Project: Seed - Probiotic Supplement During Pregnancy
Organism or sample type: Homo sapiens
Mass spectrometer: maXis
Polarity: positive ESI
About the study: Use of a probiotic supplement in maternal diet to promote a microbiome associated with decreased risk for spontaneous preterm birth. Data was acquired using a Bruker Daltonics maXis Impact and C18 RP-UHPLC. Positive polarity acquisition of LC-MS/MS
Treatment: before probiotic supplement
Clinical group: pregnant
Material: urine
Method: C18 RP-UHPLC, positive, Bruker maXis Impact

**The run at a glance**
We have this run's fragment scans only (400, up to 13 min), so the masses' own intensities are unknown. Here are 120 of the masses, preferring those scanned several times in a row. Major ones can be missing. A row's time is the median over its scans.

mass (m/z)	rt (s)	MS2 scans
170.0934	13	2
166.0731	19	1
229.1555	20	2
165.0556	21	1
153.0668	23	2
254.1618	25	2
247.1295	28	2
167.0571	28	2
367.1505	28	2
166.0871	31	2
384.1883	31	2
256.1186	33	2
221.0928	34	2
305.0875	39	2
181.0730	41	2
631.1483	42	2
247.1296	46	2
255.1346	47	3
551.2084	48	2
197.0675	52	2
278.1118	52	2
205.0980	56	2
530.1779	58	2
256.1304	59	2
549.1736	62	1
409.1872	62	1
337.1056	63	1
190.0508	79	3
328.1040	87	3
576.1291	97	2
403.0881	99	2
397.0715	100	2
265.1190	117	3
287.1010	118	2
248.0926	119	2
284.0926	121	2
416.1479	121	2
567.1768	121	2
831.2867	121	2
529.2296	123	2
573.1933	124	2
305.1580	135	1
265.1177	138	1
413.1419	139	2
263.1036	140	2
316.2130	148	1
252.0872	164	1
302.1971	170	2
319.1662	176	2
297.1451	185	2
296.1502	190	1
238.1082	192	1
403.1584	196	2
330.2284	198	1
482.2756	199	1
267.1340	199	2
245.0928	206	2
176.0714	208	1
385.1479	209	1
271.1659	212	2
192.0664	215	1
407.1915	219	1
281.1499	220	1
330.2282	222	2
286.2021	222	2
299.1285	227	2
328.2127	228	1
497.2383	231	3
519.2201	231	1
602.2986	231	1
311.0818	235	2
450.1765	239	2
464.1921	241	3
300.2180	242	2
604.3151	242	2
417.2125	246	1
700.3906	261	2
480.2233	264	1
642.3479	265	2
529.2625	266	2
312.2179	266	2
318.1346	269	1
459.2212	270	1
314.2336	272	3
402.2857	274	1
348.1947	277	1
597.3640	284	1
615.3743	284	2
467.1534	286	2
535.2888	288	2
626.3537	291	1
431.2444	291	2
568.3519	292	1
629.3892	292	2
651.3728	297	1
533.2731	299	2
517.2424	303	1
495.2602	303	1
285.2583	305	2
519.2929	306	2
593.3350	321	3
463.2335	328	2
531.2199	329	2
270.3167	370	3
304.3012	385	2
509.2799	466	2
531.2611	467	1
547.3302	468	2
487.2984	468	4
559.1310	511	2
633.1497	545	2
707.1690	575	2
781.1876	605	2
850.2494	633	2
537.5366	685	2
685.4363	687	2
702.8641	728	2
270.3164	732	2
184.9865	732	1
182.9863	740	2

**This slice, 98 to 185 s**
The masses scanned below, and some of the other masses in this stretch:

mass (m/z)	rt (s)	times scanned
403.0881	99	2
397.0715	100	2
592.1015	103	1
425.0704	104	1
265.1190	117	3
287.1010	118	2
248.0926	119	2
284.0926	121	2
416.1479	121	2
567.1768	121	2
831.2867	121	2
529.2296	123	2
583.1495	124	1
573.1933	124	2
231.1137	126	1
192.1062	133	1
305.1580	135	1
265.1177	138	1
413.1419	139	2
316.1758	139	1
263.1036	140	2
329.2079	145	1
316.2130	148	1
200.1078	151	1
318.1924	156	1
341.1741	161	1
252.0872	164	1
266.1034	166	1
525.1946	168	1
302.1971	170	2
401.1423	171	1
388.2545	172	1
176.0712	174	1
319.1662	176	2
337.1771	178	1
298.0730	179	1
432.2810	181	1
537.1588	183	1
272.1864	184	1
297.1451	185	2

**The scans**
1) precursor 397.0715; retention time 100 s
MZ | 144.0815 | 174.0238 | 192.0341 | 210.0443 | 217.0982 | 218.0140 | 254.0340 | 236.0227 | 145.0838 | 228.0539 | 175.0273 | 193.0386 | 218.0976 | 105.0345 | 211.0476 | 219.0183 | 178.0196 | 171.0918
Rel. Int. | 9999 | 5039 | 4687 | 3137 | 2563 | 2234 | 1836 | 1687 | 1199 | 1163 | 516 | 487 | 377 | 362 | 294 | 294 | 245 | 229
Low-mass fragments fit 144.0815 C10H10N+. Candidate ion formulas, none certain: C16H17N2O8S+ 0.40. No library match.

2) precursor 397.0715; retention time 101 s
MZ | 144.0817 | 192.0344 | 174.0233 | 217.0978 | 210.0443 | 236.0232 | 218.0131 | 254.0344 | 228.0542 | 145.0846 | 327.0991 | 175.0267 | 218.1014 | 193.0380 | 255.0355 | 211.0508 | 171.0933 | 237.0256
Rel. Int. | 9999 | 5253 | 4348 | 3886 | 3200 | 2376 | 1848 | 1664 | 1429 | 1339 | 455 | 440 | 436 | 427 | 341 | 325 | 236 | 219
Low-mass fragments fit 144.0817 C10H10N+. Candidate ion formulas, none certain: C16H17N2O8S+ 0.41. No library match.

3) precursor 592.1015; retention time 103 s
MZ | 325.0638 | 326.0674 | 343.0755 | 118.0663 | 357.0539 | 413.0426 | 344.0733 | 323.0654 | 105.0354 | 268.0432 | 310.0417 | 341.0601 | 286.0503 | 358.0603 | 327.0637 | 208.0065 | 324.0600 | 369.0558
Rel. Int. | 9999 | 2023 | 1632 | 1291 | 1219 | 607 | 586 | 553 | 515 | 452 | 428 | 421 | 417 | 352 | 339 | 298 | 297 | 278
Low-mass fragments fit 118.0663 C8H8N+. Candidate ion formulas, none certain: C22H26NO16S+ 0.29. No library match.

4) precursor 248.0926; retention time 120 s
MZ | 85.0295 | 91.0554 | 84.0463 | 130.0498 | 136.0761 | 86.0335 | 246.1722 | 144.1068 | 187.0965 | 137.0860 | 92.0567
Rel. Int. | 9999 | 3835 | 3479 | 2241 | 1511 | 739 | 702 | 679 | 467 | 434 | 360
Likely formula C13H13NO4 ([M+H]+, ion C13H14NO4+). Estimated probability 0.74.
Assigned peaks: 136.0761 C8H10NO+ | 130.0498 C5H8NO3+ | 91.0554 C7H7+ | 85.0295 C4H5O2+

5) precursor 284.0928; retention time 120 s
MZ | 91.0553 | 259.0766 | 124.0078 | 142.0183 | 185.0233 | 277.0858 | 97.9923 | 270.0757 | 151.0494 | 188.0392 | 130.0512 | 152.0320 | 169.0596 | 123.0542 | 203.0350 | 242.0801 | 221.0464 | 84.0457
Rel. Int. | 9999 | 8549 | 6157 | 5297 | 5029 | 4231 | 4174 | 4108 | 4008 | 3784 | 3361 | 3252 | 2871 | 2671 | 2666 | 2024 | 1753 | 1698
Low-mass fragments fit 130.0512 C5H8NO3+, 91.0553 C7H7+, 84.0457 C4H6NO+. Formula: undetermined. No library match.

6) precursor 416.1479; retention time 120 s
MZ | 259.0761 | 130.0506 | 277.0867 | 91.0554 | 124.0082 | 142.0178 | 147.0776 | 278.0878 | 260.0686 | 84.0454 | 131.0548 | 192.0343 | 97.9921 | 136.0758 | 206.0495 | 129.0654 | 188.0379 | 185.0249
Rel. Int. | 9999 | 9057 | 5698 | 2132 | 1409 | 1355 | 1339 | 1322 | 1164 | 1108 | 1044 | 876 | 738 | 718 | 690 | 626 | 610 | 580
Low-mass fragments fit 130.0506 C5H8NO3+, 91.0554 C7H7+, 84.0454 C4H6NO+. Formula: undetermined. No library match.

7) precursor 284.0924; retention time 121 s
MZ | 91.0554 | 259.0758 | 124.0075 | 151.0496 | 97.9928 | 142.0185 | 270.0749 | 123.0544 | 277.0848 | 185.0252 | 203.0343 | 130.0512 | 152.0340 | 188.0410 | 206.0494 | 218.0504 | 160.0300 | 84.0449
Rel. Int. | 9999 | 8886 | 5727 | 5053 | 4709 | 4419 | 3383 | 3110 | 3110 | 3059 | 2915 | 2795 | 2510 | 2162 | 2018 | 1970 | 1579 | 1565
Low-mass fragments fit 130.0512 C5H8NO3+, 91.0554 C7H7+, 84.0449 C4H6NO+. Formula: undetermined. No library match.

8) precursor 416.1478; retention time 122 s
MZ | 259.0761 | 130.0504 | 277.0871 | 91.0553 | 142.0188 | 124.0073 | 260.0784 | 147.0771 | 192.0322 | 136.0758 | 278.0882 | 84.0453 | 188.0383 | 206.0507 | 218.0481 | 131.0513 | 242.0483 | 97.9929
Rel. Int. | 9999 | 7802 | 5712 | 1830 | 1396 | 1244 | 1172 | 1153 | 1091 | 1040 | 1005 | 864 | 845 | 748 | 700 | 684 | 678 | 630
Low-mass fragments fit 147.0771 C5H11N2O3+, 130.0504 C5H8NO3+, 91.0553 C7H7+, 84.0453 C4H6NO+. Formula: undetermined. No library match.

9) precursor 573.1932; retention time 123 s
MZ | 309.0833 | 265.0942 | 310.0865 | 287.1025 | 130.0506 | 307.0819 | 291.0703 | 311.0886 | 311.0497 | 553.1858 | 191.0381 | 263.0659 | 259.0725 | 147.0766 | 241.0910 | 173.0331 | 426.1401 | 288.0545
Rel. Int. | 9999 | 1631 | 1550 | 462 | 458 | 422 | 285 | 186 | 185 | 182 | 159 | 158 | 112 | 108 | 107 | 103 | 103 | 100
Candidate ion formulas, none certain: C24H33N2O14+ 0.13. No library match.

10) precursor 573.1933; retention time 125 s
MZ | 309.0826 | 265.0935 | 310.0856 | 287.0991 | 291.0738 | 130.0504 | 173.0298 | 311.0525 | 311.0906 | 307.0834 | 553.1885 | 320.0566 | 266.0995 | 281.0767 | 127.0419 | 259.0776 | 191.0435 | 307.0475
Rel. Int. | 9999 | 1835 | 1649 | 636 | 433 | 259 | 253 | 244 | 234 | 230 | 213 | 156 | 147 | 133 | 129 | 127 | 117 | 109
Candidate ion formulas, none certain: C24H33N2O14+ 0.15. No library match.

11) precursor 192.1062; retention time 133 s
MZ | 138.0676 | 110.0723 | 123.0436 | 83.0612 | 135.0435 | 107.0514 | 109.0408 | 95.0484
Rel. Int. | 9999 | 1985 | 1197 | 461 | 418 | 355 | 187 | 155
The ion is C8H18NO2S+. A better scan would help confirm this. Some main peaks are unassigned, so the spectrum may be mixed.

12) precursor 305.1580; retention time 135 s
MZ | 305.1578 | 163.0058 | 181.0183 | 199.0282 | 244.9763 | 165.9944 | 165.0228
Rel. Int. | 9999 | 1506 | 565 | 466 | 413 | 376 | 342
The ion is C12H26NaO7+. Another ion of the same compound would help confirm this.

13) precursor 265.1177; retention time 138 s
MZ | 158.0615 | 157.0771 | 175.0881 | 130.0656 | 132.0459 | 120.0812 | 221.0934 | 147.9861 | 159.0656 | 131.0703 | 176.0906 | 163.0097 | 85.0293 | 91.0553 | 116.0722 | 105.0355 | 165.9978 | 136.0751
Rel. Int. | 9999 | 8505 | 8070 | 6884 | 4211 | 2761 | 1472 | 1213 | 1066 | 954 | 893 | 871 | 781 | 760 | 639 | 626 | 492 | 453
Likely formula C11H18N2O4 ([M+Na]+, ion C11H18N2NaO4+). Estimated probability 0.80. Class: Carboxylic acids and derivatives. Another ion of the same compound would help confirm this.
Assigned peaks: 175.0881 C10H11N2O+ | 158.0615 C10H8NO+ | 157.0771 C10H9N2+ | 136.0751 C6H11NNaO+ | 132.0459 C8H6NO+ | 130.0656 C9H8N+ | 120.0812 C8H10N+ | 116.0722 C5H10NO2+ | 91.0553 C7H7+ | 85.0293 C4H5O2+

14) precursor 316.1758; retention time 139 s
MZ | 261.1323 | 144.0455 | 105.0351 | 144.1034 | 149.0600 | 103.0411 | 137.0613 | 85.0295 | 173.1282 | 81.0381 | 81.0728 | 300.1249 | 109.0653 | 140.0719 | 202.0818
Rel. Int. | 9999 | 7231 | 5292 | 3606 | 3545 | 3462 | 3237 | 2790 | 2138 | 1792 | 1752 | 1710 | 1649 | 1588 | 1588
The ion is C15H26NO6+. A better scan would help confirm this. Estimated probability 0.93.
Assigned peaks: 149.0600 C9H9O2+ | 144.1034 C7H14NO2+ | 144.0455 C9H6NO+ | 140.0719 C7H10NO2+ | 137.0613 C8H9O2+ | 109.0653 C7H9O+ | 105.0351 C7H5O+ | 103.0411 C7H5N+• | 85.0295 C4H5O2+

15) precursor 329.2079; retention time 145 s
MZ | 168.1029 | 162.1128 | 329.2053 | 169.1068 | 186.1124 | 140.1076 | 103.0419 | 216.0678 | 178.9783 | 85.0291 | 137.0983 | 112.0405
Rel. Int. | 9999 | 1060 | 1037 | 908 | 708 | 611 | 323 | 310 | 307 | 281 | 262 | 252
Likely formula C16H28N2O5 ([M+H]+, ion C16H29N2O5+). Estimated probability 0.80.
Assigned peaks: 186.1124 C9H16NO3+ | 168.1029 C9H14NO2+ | 162.1128 C7H16NO3+ | 140.1076 C8H14NO+
Ranked candidates for C16H28N2O5 [M+H]+: C[N+](C)(C)CC(CC(=O)[O-])OC(=O)CCC(=O)N1CCCCC1 (in silico) (18%) | not listed (82%)

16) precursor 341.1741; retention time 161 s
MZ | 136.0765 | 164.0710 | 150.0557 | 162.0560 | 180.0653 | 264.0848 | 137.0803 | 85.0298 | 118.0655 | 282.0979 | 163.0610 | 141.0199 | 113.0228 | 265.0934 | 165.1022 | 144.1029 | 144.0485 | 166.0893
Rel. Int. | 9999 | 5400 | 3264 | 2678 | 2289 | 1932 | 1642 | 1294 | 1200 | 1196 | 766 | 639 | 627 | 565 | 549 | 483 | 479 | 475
Low-mass fragments fit 118.0655 C8H8N+, 85.0298 C4H5O2+. Formula: undetermined. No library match.

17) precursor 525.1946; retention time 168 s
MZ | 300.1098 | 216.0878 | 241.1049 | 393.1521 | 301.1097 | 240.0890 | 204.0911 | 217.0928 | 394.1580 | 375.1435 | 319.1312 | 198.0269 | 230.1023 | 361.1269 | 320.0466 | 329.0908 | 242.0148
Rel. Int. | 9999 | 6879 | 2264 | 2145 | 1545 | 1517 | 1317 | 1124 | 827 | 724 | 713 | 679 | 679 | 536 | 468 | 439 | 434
[M+H]+ of C21H28N6O10; best candidate, uncertain: COC(=O)NC(C(=O)OC)C(O)Cc1c(C)nc2n(C)c3c(ncn3C3OC(CO)C(O)C3O)c(=O)n12. Estimated probability 0.56.
Assigned peaks: 319.1312 C16H19N2O5+ | 242.0148 C5H8NO10+ | 204.0911 C11H12N2O2+•
Ranked candidates for C21H28N6O10 [M+H]+: COC(=O)NC(C(=O)OC)C(O)Cc1c(C)nc2n(C)c3c(ncn3C3OC(CO)C(O)C3O)c(=O)n12 (56%) | not listed (44%)

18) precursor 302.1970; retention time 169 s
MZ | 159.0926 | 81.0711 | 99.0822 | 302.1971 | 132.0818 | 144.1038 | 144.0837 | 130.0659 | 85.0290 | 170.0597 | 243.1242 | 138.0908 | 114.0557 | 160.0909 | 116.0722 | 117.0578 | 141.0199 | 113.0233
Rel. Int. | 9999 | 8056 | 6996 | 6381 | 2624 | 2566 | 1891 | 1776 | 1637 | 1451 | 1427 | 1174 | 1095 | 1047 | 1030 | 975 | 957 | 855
Likely formula C15H27NO5 ([M+H]+, ion C15H28NO5+). A better scan would help confirm this. Estimated probability 0.87.
Assigned peaks: 302.1971 precursor | 243.1242 C12H19O5+ (C3H9N lost) | 170.0597 C8H10O4+• | 144.1038 C7H14NO2+ | 141.0199 C6H5O4+ | 132.0818 C9H10N+ | 130.0659 C9H8N+ | 116.0722 C5H10NO2+ | 114.0557 C5H8NO2+ | 113.0233 C5H5O3+ | 99.0822 C6H11O+ | 85.0290 C4H5O2+ | 81.0711 C6H9+
Ranked candidates for C15H27NO5 [M+H]+: CC1CCCC(CC(=O)OC(CC(=O)[O-])C[N+](C)(C)C)O1 (in silico) (11%) | CCC1CCC(CC(=O)OC(CC(=O)[O-])C[N+](C)(C)C)O1 (in silico) (3%) | not listed (86%)

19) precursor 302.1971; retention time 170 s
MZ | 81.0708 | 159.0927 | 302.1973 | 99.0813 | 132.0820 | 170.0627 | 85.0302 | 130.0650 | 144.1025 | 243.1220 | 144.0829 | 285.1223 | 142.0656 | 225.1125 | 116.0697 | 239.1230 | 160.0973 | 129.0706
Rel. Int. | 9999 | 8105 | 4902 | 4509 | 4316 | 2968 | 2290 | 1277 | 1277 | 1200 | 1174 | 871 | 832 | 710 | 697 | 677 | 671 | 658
Likely formula C15H27NO5 ([M+H]+, ion C15H28NO5+). A better scan would help confirm this. Estimated probability 0.86.
Assigned peaks: 302.1973 precursor | 225.1125 C12H17O4+ | 144.1025 C7H14NO2+ | 144.0829 C10H10N+ | 142.0656 C10H8N+ | 132.0820 C9H10N+ | 130.0650 C9H8N+ | 129.0706 C10H9+ | 99.0813 C6H11O+ | 85.0302 C4H5O2+ | 81.0708 C6H9+
Ranked candidates for C15H27NO5 [M+H]+: CC1CCCC(CC(=O)OC(CC(=O)[O-])C[N+](C)(C)C)O1 (in silico) (11%) | CCC1CCC(CC(=O)OC(CC(=O)[O-])C[N+](C)(C)C)O1 (in silico) (3%) | not listed (86%)

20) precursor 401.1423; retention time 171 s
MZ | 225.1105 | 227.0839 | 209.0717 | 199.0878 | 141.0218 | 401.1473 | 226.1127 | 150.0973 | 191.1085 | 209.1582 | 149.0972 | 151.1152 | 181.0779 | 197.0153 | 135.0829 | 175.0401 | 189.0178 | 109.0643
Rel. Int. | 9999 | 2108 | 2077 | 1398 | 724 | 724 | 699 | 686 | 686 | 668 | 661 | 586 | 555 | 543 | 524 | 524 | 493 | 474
Best ion formula, uncertain: C16H26NaO10+. Another ion of the same compound would help confirm this. Estimated probability 0.52.
Assigned peaks: 401.1473 precursor | 225.1105 C10H18NaO4+ | 191.1085 C12H15O2+ | 175.0401 C10H7O3+ | 149.0972 C10H13O+

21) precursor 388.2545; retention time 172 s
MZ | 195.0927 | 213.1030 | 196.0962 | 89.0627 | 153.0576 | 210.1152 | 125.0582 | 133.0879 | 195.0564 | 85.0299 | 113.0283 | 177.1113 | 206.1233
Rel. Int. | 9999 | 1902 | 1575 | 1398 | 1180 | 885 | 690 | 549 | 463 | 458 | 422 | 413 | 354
The ion is C16H38NO9+. A better scan would help confirm this. Some main peaks are unassigned, so the spectrum may be mixed.

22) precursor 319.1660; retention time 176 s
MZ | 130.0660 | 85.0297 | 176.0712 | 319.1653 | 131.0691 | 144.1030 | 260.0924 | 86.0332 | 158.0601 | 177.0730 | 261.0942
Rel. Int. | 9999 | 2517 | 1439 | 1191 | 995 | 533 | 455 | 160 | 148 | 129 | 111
[M+H]+ of C17H22N2O4; best candidate, uncertain: C[N+](C)(C)CC(CC(=O)[O-])OC(=O)Cc1c[nH]c2ccccc12. Estimated probability 0.64.
Assigned peaks: 319.1653 precursor | 260.0924 C14H14NO4+ (C3H9N lost) | 176.0712 C10H10NO2+ | 144.1030 C7H14NO2+ | 130.0660 C9H8N+ | 85.0297 C4H5O2+
Ranked candidates for C17H22N2O4 [M+H]+: C[N+](C)(C)CC(CC(=O)[O-])OC(=O)Cc1c[nH]c2ccccc12 (64%) | not listed (36%)

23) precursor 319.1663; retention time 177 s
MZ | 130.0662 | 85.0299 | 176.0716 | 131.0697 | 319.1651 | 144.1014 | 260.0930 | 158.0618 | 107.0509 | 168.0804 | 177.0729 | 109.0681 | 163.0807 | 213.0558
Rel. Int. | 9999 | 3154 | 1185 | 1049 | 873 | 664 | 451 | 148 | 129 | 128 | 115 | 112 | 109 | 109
[M+H]+ of C17H22N2O4; best candidate, uncertain: C[N+](C)(C)CC(CC(=O)[O-])OC(=O)Cc1c[nH]c2ccccc12. Estimated probability 0.64.
Assigned peaks: 319.1651 precursor | 260.0930 C14H14NO4+ (C3H9N lost) | 176.0716 C10H10NO2+ | 130.0662 C9H8N+ | 85.0299 C4H5O2+
Ranked candidates for C17H22N2O4 [M+H]+: C[N+](C)(C)CC(CC(=O)[O-])OC(=O)Cc1c[nH]c2ccccc12 (64%) | not listed (36%)

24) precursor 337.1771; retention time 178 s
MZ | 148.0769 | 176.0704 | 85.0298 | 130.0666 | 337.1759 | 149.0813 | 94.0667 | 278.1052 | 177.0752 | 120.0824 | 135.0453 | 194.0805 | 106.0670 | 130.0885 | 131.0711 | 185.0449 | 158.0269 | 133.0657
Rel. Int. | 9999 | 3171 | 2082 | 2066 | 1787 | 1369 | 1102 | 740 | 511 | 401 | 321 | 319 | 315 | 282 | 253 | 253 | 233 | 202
Best ion formula, uncertain: C17H25N2O5+. Estimated probability 0.66.
Assigned peaks: 337.1759 precursor | 278.1052 C14H16NO5+ (C3H9N lost) | 176.0704 C10H10NO2+ | 148.0769 C9H10NO+ | 130.0666 C9H8N+ | 120.0824 C8H10N+ | 94.0667 C6H8N+ | 85.0298 C4H5O2+
Ranked candidates for C17H24N2O5 [M+H]+: C[N+](C)(C)CC(CC(=O)[O-])OC(=O)CCC(=O)Nc1ccccc1 (in silico) (14%) | not listed (86%)

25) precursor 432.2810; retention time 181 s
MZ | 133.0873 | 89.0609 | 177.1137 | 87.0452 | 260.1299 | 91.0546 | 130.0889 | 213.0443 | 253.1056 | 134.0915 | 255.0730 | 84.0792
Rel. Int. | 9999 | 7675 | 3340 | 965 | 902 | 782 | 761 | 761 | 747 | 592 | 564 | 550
Likely Nonaethylene glycol, OCCOCCOCCOCCOCCOCCOCCOCCOCCO (C18H38O10, [M+NH4]+). Estimated probability 0.84. Class: Organooxygen compounds.
Assigned peaks: 177.1137 C8H17O4+ from *CCOCCOCCOCCO | 133.0873 C6H13O3+ from *CCOCCOCCO | 91.0546 C7H7+ | 89.0609 C4H9O2+ from *CCOCCO | 87.0452 C4H7O2+
Ranked candidates for C18H38O10 [M+NH4]+: Nonaethylene glycol, OCCOCCOCCOCCOCCOCCOCCOCCOCCO (84%) | not listed (16%)

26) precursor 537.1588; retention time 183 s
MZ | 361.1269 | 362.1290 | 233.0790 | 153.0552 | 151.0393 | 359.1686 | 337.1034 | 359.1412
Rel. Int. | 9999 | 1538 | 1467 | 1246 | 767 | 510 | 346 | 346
Likely formula C23H30O13 ([M+Na]+, ion C23H30NaO13+). Estimated probability 0.80.
Assigned peaks: 361.1269 C17H22NaO7+ | 233.0790 C11H14NaO4+ | 153.0552 C8H9O3+ | 151.0393 C8H7O3+

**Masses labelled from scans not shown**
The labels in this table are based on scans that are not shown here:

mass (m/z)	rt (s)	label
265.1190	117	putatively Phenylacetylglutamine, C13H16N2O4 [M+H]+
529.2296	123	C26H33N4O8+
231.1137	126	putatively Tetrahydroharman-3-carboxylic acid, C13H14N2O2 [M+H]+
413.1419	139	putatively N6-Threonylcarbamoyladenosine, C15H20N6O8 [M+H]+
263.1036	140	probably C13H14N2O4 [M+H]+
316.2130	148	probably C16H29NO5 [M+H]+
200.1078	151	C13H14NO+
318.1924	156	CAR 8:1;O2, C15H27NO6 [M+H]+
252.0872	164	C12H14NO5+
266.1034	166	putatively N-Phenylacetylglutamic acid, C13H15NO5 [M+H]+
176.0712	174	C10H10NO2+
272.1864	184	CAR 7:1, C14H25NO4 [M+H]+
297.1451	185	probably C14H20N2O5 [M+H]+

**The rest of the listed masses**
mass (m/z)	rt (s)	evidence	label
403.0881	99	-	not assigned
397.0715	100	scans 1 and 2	not assigned
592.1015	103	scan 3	not assigned
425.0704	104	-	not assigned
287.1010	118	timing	probably [M+Na]+ of the molecule that gives 265.1190 (putatively Phenylacetylglutamine)
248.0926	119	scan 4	probably C13H13NO4 [M+H]+
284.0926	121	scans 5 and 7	not assigned
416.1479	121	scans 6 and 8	not assigned
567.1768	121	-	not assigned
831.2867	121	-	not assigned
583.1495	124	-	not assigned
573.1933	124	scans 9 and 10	not assigned
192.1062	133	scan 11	probably C8H18NO2S+ (the spectrum may be mixed)
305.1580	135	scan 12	probably C12H26NaO7+
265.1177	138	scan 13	probably C11H18N2O4 [M+Na]+
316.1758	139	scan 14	probably C15H26NO6+
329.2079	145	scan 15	probably C16H28N2O5 [M+H]+
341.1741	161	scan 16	not assigned
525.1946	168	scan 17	tentatively COC(=O)NC(C(=O)OC)C(O)Cc1c(C)nc2n(C)c3c(ncn3C3OC(CO)C(O)C3O)c(=O)n12, C21H28N6O10 [M+H]+
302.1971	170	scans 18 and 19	probably C15H27NO5 [M+H]+
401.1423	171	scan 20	tentatively C16H26NaO10+
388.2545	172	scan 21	probably C16H38NO9+ (the spectrum may be mixed)
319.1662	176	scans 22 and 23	tentatively C[N+](C)(C)CC(CC(=O)[O-])OC(=O)Cc1c[nH]c2ccccc12, C17H22N2O4 [M+H]+
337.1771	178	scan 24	tentatively C17H25N2O5+
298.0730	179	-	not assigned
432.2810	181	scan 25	likely Nonaethylene glycol, C18H38O10 [M+NH4]+, usually a lab contaminant
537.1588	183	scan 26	probably C23H30O13 [M+Na]+

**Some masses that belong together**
- At 117 s, 2 masses probably come from one molecule, putatively Phenylacetylglutamine (C13H16N2O4): 265.1190 [M+H]+ and 287.1010 [M+Na]+.